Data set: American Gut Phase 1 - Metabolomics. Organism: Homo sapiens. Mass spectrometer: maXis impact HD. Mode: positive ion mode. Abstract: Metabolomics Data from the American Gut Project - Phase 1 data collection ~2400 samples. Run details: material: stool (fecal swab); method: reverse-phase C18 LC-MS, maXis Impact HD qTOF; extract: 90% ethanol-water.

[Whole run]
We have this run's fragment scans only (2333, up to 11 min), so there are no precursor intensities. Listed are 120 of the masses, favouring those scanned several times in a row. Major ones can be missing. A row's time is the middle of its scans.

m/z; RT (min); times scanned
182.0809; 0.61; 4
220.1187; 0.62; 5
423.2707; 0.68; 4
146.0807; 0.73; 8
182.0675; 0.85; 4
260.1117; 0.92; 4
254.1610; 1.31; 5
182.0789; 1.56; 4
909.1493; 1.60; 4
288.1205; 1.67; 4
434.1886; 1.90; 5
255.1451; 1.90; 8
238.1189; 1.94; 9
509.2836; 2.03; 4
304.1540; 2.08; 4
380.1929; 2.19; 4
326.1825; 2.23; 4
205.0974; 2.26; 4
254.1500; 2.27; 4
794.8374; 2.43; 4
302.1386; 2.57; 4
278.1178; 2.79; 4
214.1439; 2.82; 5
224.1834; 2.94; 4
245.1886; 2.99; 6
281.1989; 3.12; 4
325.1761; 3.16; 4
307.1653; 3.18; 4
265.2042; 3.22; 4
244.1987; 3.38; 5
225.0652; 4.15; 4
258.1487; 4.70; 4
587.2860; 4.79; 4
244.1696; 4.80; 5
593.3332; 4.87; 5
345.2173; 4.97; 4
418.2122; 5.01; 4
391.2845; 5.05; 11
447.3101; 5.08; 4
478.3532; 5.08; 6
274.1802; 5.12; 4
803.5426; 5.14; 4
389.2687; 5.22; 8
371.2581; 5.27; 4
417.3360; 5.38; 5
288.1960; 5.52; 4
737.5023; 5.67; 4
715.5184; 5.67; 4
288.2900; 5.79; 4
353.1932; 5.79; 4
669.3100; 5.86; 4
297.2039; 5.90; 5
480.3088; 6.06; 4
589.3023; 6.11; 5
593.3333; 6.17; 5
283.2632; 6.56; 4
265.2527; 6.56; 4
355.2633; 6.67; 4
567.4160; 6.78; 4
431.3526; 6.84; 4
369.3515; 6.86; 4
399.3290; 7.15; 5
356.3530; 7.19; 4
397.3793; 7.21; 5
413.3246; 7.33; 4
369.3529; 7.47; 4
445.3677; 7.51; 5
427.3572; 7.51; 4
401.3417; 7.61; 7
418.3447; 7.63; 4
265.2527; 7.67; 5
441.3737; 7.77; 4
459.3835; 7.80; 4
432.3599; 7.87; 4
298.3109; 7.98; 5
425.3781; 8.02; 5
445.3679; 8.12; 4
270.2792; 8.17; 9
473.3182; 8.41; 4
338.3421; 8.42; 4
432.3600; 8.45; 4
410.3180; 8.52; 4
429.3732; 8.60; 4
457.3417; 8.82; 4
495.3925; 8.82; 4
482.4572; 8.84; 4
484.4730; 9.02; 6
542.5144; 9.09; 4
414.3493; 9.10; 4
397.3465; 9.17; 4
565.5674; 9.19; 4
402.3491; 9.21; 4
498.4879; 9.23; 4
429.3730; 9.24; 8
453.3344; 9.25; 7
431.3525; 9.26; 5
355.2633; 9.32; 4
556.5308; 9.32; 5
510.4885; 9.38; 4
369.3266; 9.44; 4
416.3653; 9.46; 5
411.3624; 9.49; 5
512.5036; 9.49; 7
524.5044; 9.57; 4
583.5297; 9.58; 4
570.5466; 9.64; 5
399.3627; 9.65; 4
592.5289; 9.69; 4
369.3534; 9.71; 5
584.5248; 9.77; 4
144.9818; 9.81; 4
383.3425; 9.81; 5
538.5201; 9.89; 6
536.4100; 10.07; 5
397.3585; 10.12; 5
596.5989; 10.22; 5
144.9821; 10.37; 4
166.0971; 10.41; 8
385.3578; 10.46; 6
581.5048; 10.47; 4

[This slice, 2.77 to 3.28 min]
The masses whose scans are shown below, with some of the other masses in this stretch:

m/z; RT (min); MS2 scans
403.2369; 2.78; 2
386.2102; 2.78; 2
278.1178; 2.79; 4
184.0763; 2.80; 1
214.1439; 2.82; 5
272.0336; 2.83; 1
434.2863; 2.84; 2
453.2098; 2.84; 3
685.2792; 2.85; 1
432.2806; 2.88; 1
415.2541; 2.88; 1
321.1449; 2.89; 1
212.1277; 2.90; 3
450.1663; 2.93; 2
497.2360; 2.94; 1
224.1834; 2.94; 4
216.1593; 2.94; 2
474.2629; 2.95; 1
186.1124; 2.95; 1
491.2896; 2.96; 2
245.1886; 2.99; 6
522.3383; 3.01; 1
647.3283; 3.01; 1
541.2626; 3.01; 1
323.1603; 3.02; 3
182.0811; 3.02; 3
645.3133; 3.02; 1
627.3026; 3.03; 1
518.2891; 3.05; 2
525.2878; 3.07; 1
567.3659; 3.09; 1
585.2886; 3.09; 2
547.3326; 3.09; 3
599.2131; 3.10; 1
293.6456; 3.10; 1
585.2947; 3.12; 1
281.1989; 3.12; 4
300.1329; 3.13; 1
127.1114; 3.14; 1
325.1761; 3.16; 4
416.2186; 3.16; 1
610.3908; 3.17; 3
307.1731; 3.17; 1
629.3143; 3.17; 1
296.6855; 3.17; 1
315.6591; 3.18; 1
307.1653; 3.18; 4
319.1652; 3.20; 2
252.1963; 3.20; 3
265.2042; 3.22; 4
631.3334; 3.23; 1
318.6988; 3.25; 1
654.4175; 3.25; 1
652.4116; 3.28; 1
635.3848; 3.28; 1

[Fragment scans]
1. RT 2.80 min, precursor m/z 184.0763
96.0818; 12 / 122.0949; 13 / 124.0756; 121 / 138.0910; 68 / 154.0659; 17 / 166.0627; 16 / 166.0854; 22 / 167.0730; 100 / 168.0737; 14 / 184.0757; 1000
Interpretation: The ion is C12H10NO+. Possibly formed in the source.

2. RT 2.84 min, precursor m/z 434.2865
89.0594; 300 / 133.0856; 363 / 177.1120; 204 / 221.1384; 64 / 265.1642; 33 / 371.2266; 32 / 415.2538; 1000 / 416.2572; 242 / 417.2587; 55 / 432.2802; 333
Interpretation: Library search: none. Formula: undetermined. By mass alone: 89.0594 C4H9O2+. Possible markers: 89.0594 (polyethylene glycol unit).

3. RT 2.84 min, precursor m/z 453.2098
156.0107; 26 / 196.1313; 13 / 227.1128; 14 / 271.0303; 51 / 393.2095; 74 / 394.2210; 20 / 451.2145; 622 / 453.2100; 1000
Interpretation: The ion is C18H38KO10+. Another ion of the same compound would help confirm this.

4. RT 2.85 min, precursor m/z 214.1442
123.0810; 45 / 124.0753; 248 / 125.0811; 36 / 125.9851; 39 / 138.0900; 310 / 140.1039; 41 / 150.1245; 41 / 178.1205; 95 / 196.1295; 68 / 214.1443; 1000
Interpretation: The ion is C11H20NO3+. This scan alone may not settle the call.

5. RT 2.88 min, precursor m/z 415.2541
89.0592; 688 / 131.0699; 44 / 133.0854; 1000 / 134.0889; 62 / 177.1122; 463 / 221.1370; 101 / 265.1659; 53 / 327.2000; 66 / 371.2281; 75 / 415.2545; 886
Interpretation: [M+H]+ of Nonaethylene glycol (C18H38O10); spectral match. OCCOCCOCCOCCOCCOCCOCCOCCOCCO.
Fragment ions:
  415.2545: C18H39O10+ precursor
  371.2281: C16H35O9+ (C2H4O lost)
  327.2000: C14H31O8+ (C4H8O2 lost)
  131.0699: C6H11O3+
  89.0592: C4H9O2+

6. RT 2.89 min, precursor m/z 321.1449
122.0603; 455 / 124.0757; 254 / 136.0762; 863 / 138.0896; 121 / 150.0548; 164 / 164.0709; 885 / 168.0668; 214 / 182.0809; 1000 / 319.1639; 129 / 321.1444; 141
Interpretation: Tentative composition C16H21N2O5+. The call may need more than this one scan.
Fragment ions:
  321.1444: C16H21N2O5+ precursor
  182.0809: C9H12NO3+
  164.0709: C9H10NO2+
  150.0548: C8H8NO2+
  136.0762: C8H10NO+
  124.0757: C7H10NO+
  122.0603: C7H8NO+

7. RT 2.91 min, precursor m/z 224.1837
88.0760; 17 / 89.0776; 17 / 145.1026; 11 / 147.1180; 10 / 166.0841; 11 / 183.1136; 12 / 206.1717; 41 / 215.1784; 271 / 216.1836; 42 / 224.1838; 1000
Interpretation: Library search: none. Formula: undetermined. Neutral losses: H2O to 206.1717.

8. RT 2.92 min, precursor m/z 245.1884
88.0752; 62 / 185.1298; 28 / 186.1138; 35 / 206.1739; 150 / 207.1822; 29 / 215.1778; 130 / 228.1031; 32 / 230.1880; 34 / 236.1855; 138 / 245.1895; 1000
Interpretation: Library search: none. Formula: undetermined. Neutral losses: CH2O to 215.1778, C3H9N to 186.1138.

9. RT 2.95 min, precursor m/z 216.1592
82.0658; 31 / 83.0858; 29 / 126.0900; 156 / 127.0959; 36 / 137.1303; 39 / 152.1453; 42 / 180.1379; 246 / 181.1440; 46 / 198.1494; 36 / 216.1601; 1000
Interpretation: The ion is C11H22NO3+. This scan alone may not settle the call.
Fragment ions:
  216.1601: C11H22NO3+ precursor
  198.1494: C11H20NO2+ (H2O lost)
  180.1379: C11H18NO+ (2 H2O lost)
  83.0858: C6H11+
  82.0658: C5H8N+

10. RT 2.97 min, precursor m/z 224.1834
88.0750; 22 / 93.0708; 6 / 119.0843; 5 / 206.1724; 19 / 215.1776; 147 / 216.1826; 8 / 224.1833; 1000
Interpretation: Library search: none. Formula: undetermined. Neutral losses: H2O to 206.1724.

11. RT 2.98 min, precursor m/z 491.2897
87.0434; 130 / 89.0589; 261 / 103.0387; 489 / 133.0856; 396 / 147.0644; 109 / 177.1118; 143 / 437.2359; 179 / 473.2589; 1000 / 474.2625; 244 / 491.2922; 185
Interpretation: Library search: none. Formula: undetermined. By mass alone: 103.0387 C4H7O3+, 89.0589 C4H9O2+, 87.0434 C4H7O2+. Possible markers: 89.0589 (polyethylene glycol unit).

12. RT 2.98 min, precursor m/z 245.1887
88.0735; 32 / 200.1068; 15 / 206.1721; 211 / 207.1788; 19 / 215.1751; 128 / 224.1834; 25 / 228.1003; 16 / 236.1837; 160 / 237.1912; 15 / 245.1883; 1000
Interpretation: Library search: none. Formula: undetermined.

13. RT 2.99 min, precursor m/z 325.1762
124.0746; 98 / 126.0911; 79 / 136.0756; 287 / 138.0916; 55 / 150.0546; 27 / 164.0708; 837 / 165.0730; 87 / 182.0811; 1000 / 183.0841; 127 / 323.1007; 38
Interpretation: Tentative composition C16H25N2O5+. Another ion of the same compound would help confirm this.
Fragment ions:
  182.0811: C9H12NO3+
  164.0708: C9H10NO2+
  138.0916: C8H12NO+
  136.0756: C8H10NO+
  126.0911: C7H12NO+
  124.0746: C7H10NO+

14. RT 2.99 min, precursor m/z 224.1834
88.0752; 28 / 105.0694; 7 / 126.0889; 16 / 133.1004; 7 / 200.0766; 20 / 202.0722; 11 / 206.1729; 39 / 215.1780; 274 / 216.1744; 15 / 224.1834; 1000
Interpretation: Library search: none. Formula: undetermined. Neutral losses: H2O to 206.1729.

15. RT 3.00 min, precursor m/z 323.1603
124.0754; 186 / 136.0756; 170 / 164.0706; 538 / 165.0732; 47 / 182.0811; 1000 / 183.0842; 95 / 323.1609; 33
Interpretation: Tentative composition C16H23N2O5+.
Fragment ions:
  323.1609: C16H23N2O5+ precursor
  182.0811: C9H12NO3+
  164.0706: C9H10NO2+
  136.0756: C8H10NO+
  124.0754: C7H10NO+

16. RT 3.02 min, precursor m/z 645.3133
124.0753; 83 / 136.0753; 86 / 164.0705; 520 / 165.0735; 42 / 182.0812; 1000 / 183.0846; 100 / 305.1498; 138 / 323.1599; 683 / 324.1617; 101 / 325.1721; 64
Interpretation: Tentative composition C32H45N4O10+. Another ion of the same compound would help confirm this.
Fragment ions:
  325.1721: C11H25N4O7+
  323.1599: C16H23N2O5+
  305.1498: C16H21N2O4+
  182.0812: C9H12NO3+
  164.0705: C9H10NO2+
  136.0753: C8H10NO+
  124.0753: C7H10NO+

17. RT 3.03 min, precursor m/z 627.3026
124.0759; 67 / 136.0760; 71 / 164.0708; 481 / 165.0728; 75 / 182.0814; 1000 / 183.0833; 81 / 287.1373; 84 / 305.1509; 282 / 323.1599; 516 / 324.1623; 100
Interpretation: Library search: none. Formula: undetermined. By mass alone: 136.0760 C8H10NO+, 124.0759 C7H10NO+.

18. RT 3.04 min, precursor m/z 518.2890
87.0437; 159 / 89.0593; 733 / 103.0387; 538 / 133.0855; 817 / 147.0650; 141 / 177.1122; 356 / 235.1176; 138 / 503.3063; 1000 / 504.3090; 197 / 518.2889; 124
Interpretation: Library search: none. Formula: undetermined. By mass alone: 147.0650 C6H11O4+, 103.0387 C4H7O3+, 89.0593 C4H9O2+, 87.0437 C4H7O2+. Possible markers: 89.0593 (polyethylene glycol unit).

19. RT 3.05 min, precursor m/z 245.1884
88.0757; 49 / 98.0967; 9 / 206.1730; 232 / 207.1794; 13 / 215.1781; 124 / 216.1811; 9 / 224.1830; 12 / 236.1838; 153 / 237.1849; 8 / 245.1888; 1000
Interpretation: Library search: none. Formula: undetermined. Neutral losses: CH2O to 215.1781.

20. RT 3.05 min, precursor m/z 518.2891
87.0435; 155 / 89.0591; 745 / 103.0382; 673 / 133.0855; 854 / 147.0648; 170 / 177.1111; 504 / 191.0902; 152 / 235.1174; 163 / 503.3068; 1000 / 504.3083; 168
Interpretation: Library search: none. Formula: undetermined. By mass alone: 103.0382 C4H7O3+, 89.0591 C4H9O2+, 87.0435 C4H7O2+. Possible markers: 89.0591 (polyethylene glycol unit).

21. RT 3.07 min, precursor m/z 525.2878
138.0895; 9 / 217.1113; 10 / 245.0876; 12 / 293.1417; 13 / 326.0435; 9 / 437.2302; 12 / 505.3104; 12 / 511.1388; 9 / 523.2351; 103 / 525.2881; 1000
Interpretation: The ion is C22H46NaO12+. Another ion of the same compound would help confirm this.

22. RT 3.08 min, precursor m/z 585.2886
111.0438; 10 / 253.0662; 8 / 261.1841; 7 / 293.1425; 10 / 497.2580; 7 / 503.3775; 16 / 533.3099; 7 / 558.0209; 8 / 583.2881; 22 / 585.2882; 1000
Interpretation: Tentative composition C24H50KO13+. This scan alone may not settle the call.

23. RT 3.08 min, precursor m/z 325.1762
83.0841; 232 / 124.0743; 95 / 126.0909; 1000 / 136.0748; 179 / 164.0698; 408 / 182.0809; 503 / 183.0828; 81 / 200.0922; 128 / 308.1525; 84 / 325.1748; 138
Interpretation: Tentative composition C16H25N2O5+.
Fragment ions:
  325.1748: C16H25N2O5+ precursor
  200.0922: C9H14NO4+
  182.0809: C9H12NO3+
  164.0698: C9H10NO2+
  136.0748: C8H10NO+
  126.0909: C7H12NO+

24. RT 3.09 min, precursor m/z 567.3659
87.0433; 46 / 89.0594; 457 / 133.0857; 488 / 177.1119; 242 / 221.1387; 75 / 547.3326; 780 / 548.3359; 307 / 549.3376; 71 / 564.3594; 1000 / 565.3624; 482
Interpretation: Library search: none. Formula: undetermined. By mass alone: 89.0594 C4H9O2+. Possible markers: 89.0594 (polyethylene glycol unit).

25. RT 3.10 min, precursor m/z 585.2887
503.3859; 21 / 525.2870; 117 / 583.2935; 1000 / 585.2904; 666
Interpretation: Tentative composition C24H50KO13+. Another ion of the same compound would help confirm this.

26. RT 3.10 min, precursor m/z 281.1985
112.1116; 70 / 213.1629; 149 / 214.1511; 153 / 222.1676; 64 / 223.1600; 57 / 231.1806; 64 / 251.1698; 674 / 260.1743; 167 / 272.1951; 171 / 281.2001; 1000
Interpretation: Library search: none. Formula: undetermined. By mass alone: 112.1116 C7H14N+.

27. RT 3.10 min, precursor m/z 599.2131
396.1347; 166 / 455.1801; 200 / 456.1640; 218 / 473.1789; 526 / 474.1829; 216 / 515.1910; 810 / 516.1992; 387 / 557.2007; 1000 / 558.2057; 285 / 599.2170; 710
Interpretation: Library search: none. Formula: undetermined. Neutral losses: C2H2O to 557.2007, C8H13NO5 to 396.1347.

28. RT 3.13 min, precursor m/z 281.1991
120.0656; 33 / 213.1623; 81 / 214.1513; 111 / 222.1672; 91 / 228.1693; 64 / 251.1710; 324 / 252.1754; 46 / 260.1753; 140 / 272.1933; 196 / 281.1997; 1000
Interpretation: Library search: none. Formula: undetermined.

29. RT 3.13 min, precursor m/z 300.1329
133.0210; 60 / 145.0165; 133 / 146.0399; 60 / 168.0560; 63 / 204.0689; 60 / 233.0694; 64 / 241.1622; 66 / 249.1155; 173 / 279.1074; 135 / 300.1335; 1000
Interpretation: Tentative composition C11H19ClN7O+. This scan alone may not settle the call.

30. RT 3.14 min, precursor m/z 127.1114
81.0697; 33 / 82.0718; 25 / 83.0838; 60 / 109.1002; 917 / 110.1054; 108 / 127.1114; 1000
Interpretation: Tentative composition C8H15O+. Possibly formed in the source.
Fragment ions:
  127.1114: C8H15O+ precursor
  109.1002: C8H13+ (H2O lost)

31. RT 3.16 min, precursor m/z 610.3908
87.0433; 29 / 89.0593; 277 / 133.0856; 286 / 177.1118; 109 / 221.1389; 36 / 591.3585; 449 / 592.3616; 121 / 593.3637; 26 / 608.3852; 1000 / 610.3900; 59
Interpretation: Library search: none. Formula: undetermined. By mass alone: 89.0593 C4H9O2+. Possible markers: 89.0593 (polyethylene glycol unit).

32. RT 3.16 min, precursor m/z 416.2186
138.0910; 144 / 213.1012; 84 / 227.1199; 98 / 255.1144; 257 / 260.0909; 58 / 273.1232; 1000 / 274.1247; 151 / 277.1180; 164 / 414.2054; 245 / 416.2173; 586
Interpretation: Tentative composition C22H30N3O5+.
Fragment ions:
  416.2173: C22H30N3O5+ precursor
  277.1180: C14H17N2O4+
  273.1232: C15H17N2O3+
  260.0909: C14H14NO4+
  213.1012: C13H13N2O+
  138.0910: C8H12NO+

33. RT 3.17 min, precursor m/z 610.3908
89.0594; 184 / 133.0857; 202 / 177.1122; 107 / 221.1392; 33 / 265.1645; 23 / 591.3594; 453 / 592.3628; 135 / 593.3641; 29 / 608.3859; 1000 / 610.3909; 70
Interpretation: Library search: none. Formula: undetermined. By mass alone: 89.0594 C4H9O2+. Possible markers: 89.0594 (polyethylene glycol unit).

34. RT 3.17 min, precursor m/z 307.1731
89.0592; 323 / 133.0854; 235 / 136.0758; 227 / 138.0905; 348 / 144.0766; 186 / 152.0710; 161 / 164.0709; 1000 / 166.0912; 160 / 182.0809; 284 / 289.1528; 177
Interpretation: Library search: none. Formula: undetermined. By mass alone: 152.0710 C8H10NO2+, 144.0766 C5H10N3O2+, 136.0758 C8H10NO+, 89.0592 C4H9O2+. Possible markers: 136.0758 (tyrosine immonium), 89.0592 (polyethylene glycol unit).

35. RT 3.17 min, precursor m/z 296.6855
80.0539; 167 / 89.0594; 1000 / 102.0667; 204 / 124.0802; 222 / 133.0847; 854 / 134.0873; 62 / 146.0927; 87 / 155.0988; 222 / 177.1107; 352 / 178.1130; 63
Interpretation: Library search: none. Formula: undetermined. By mass alone: 89.0594 C4H9O2+. Possible markers: 89.0594 (polyethylene glycol unit).

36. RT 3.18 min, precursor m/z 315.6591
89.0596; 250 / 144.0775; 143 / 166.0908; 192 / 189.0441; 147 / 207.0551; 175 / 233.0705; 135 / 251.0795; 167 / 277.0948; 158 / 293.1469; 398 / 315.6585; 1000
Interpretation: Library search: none. Formula: undetermined. By mass alone: 89.0596 C4H9O2+. Possible markers: 89.0596 (polyethylene glycol unit).

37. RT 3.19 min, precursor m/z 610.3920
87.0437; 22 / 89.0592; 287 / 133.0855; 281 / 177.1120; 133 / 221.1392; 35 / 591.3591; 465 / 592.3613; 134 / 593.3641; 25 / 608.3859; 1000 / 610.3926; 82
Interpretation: Tentatively HO-PEG13-OH, OCCOCCOCCOCCOCCOCCOCCOCCOCCOCCOCCOCCOCCO (C26H54O14, [M+NH4]+). The selected precursor is its M+2 isotope peak.

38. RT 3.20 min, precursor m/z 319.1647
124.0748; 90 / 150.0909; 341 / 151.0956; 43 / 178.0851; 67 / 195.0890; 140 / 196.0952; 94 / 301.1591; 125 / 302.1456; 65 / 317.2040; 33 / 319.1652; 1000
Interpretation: Tentative composition C17H23N2O4+. This scan alone may not settle the call.
Fragment ions:
  319.1652: C17H23N2O4+ precursor
  195.0890: C10H13NO3+•
  178.0851: C10H12NO2+
  150.0909: C9H12NO+
  124.0748: C7H10NO+
Candidates for C17H22N2O4 [M+H]+, with the chance of each:
  CCc1c(Cc2[nH]c(C(=O)O)c(C)c2CC)[nH]c(C(=O)O)c1C, p=0.11
  something else, p=0.89

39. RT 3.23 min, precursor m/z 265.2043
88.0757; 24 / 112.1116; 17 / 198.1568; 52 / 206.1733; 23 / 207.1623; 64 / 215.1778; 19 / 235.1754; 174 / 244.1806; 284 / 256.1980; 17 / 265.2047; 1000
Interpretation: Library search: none. Formula: undetermined. By mass alone: 88.0757 C4H10NO+.

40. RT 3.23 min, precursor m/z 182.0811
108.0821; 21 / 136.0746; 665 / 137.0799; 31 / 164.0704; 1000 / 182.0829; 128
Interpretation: Ion C9H12NO3+, likely [M+H]+ of C9H11NO3; structure open.
Fragment ions:
  182.0829: C9H12NO3+ precursor
  164.0704: C9H10NO2+ (H2O lost)
  136.0746: C8H10NO+ (CH2O2 lost)
Candidates for C9H11NO3 [M+H]+, with the chance of each:
  Tyrosine, NC(Cc1ccc(O)cc1)C(=O)O, p=0.13
  something else, p=0.87

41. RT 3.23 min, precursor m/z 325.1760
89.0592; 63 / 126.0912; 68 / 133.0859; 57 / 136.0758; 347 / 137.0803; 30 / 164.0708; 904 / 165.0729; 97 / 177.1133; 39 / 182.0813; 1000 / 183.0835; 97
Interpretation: Tentative composition C16H25N2O5+. Another ion of the same compound would help confirm this.
Fragment ions:
  182.0813: C9H12NO3+
  164.0708: C9H10NO2+
  136.0758: C8H10NO+
  126.0912: C7H12NO+
  89.0592: C4H9O2+

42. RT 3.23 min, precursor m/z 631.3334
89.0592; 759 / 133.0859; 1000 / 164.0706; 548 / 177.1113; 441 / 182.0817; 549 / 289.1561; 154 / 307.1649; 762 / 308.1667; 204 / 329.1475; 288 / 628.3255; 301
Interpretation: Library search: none. Candidate ion formulas, none certain: C32H47N4O9+ 0.16. By mass alone: 89.0592 C4H9O2+. Possible markers: 89.0592 (polyethylene glycol unit).

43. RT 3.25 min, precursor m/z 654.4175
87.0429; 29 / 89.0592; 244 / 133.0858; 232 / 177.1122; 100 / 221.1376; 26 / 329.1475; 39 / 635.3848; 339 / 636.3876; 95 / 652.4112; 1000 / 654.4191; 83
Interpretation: Tentatively HO-PEG14-OH, OCCOCCOCCOCCOCCOCCOCCOCCOCCOCCOCCOCCOCCOCCO (C28H58O15, [M+NH4]+). The selected precursor is its M+2 isotope peak.

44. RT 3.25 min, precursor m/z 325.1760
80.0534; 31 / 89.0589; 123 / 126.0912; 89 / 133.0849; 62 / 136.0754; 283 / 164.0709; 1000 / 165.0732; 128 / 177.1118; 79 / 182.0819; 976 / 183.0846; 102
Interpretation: Tentative composition C16H25N2O5+. Another ion of the same compound would help confirm this.
Fragment ions:
  182.0819: C9H12NO3+
  164.0709: C9H10NO2+
  136.0754: C8H10NO+
  126.0912: C7H12NO+
  89.0589: C4H9O2+

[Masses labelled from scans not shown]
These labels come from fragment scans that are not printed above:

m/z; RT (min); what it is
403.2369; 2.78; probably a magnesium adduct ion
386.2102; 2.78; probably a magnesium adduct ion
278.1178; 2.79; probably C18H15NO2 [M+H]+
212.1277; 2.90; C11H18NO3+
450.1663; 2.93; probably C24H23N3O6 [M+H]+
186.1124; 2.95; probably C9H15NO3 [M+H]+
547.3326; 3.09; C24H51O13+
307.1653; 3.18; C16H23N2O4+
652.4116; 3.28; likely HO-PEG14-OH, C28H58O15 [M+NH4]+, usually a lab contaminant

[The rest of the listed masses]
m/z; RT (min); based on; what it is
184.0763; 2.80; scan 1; probably C12H10NO+
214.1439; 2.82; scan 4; probably C11H20NO3+
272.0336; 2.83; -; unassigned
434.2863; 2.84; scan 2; unassigned
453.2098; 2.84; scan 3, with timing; probably [M+K]+ of the molecule that gives 415.2541 (putatively Nonaethylene glycol), usually a lab contaminant
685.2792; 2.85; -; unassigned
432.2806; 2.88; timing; probably [M+NH4]+ of the molecule that gives 415.2541 (putatively Nonaethylene glycol), usually a lab contaminant
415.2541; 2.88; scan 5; putatively Nonaethylene glycol, C18H38O10 [M+H]+, usually a lab contaminant
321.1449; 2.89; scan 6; tentatively C16H21N2O5+
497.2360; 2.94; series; probably a PEG-type polymer or detergent, in a series with steps of C2H4O
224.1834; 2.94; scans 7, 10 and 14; unassigned
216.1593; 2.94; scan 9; probably C11H22NO3+
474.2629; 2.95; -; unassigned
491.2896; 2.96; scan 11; unassigned
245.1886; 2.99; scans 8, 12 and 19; unassigned
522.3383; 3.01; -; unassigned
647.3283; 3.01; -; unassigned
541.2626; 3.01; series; probably a PEG-type polymer or detergent, in a series with steps of C2H4O
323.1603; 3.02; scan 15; tentatively C16H23N2O5+
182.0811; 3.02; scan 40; probably C9H11NO3 [M+H]+
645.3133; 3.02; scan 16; tentatively C32H45N4O10+
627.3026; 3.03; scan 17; unassigned
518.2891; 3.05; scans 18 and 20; unassigned
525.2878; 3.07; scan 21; probably C22H46NaO12+
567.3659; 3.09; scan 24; unassigned
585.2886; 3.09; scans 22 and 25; tentatively C24H50KO13+, in a PEG-type series, so probably a contaminant
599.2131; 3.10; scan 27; unassigned
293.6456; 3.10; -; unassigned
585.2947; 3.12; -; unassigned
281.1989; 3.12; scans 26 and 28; unassigned
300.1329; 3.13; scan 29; tentatively C11H19ClN7O+
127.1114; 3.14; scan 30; tentatively C8H15O+
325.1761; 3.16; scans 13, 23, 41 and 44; tentatively C16H25N2O5+
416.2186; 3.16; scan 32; tentatively C22H30N3O5+
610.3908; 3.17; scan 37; perhaps an isotope peak of C26H58NO14+
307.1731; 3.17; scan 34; unassigned
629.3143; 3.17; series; probably a PEG-type polymer or detergent, in a series with steps of C2H4O
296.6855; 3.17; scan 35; unassigned
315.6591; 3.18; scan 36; unassigned
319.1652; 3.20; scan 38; tentatively C17H23N2O4+
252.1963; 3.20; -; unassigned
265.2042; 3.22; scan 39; unassigned
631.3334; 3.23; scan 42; unassigned
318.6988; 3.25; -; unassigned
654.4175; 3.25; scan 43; perhaps an isotope peak of C28H62NO15+
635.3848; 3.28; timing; probably [M+H]+ of the molecule that gives 652.4116 (likely HO-PEG14-OH), usually a lab contaminant

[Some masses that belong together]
- At 2.88 min, 3 masses probably come from one molecule, putatively Nonaethylene glycol (C18H38O10), usually a lab contaminant: 415.2541 [M+H]+, 432.2806 [M+NH4]+ and 453.2098 [M+K]+.
- At 3.28 min, 2 masses probably come from one molecule, likely HO-PEG14-OH (C28H58O15), usually a lab contaminant: 652.4116 [M+NH4]+ and 635.3848 [M+H]+.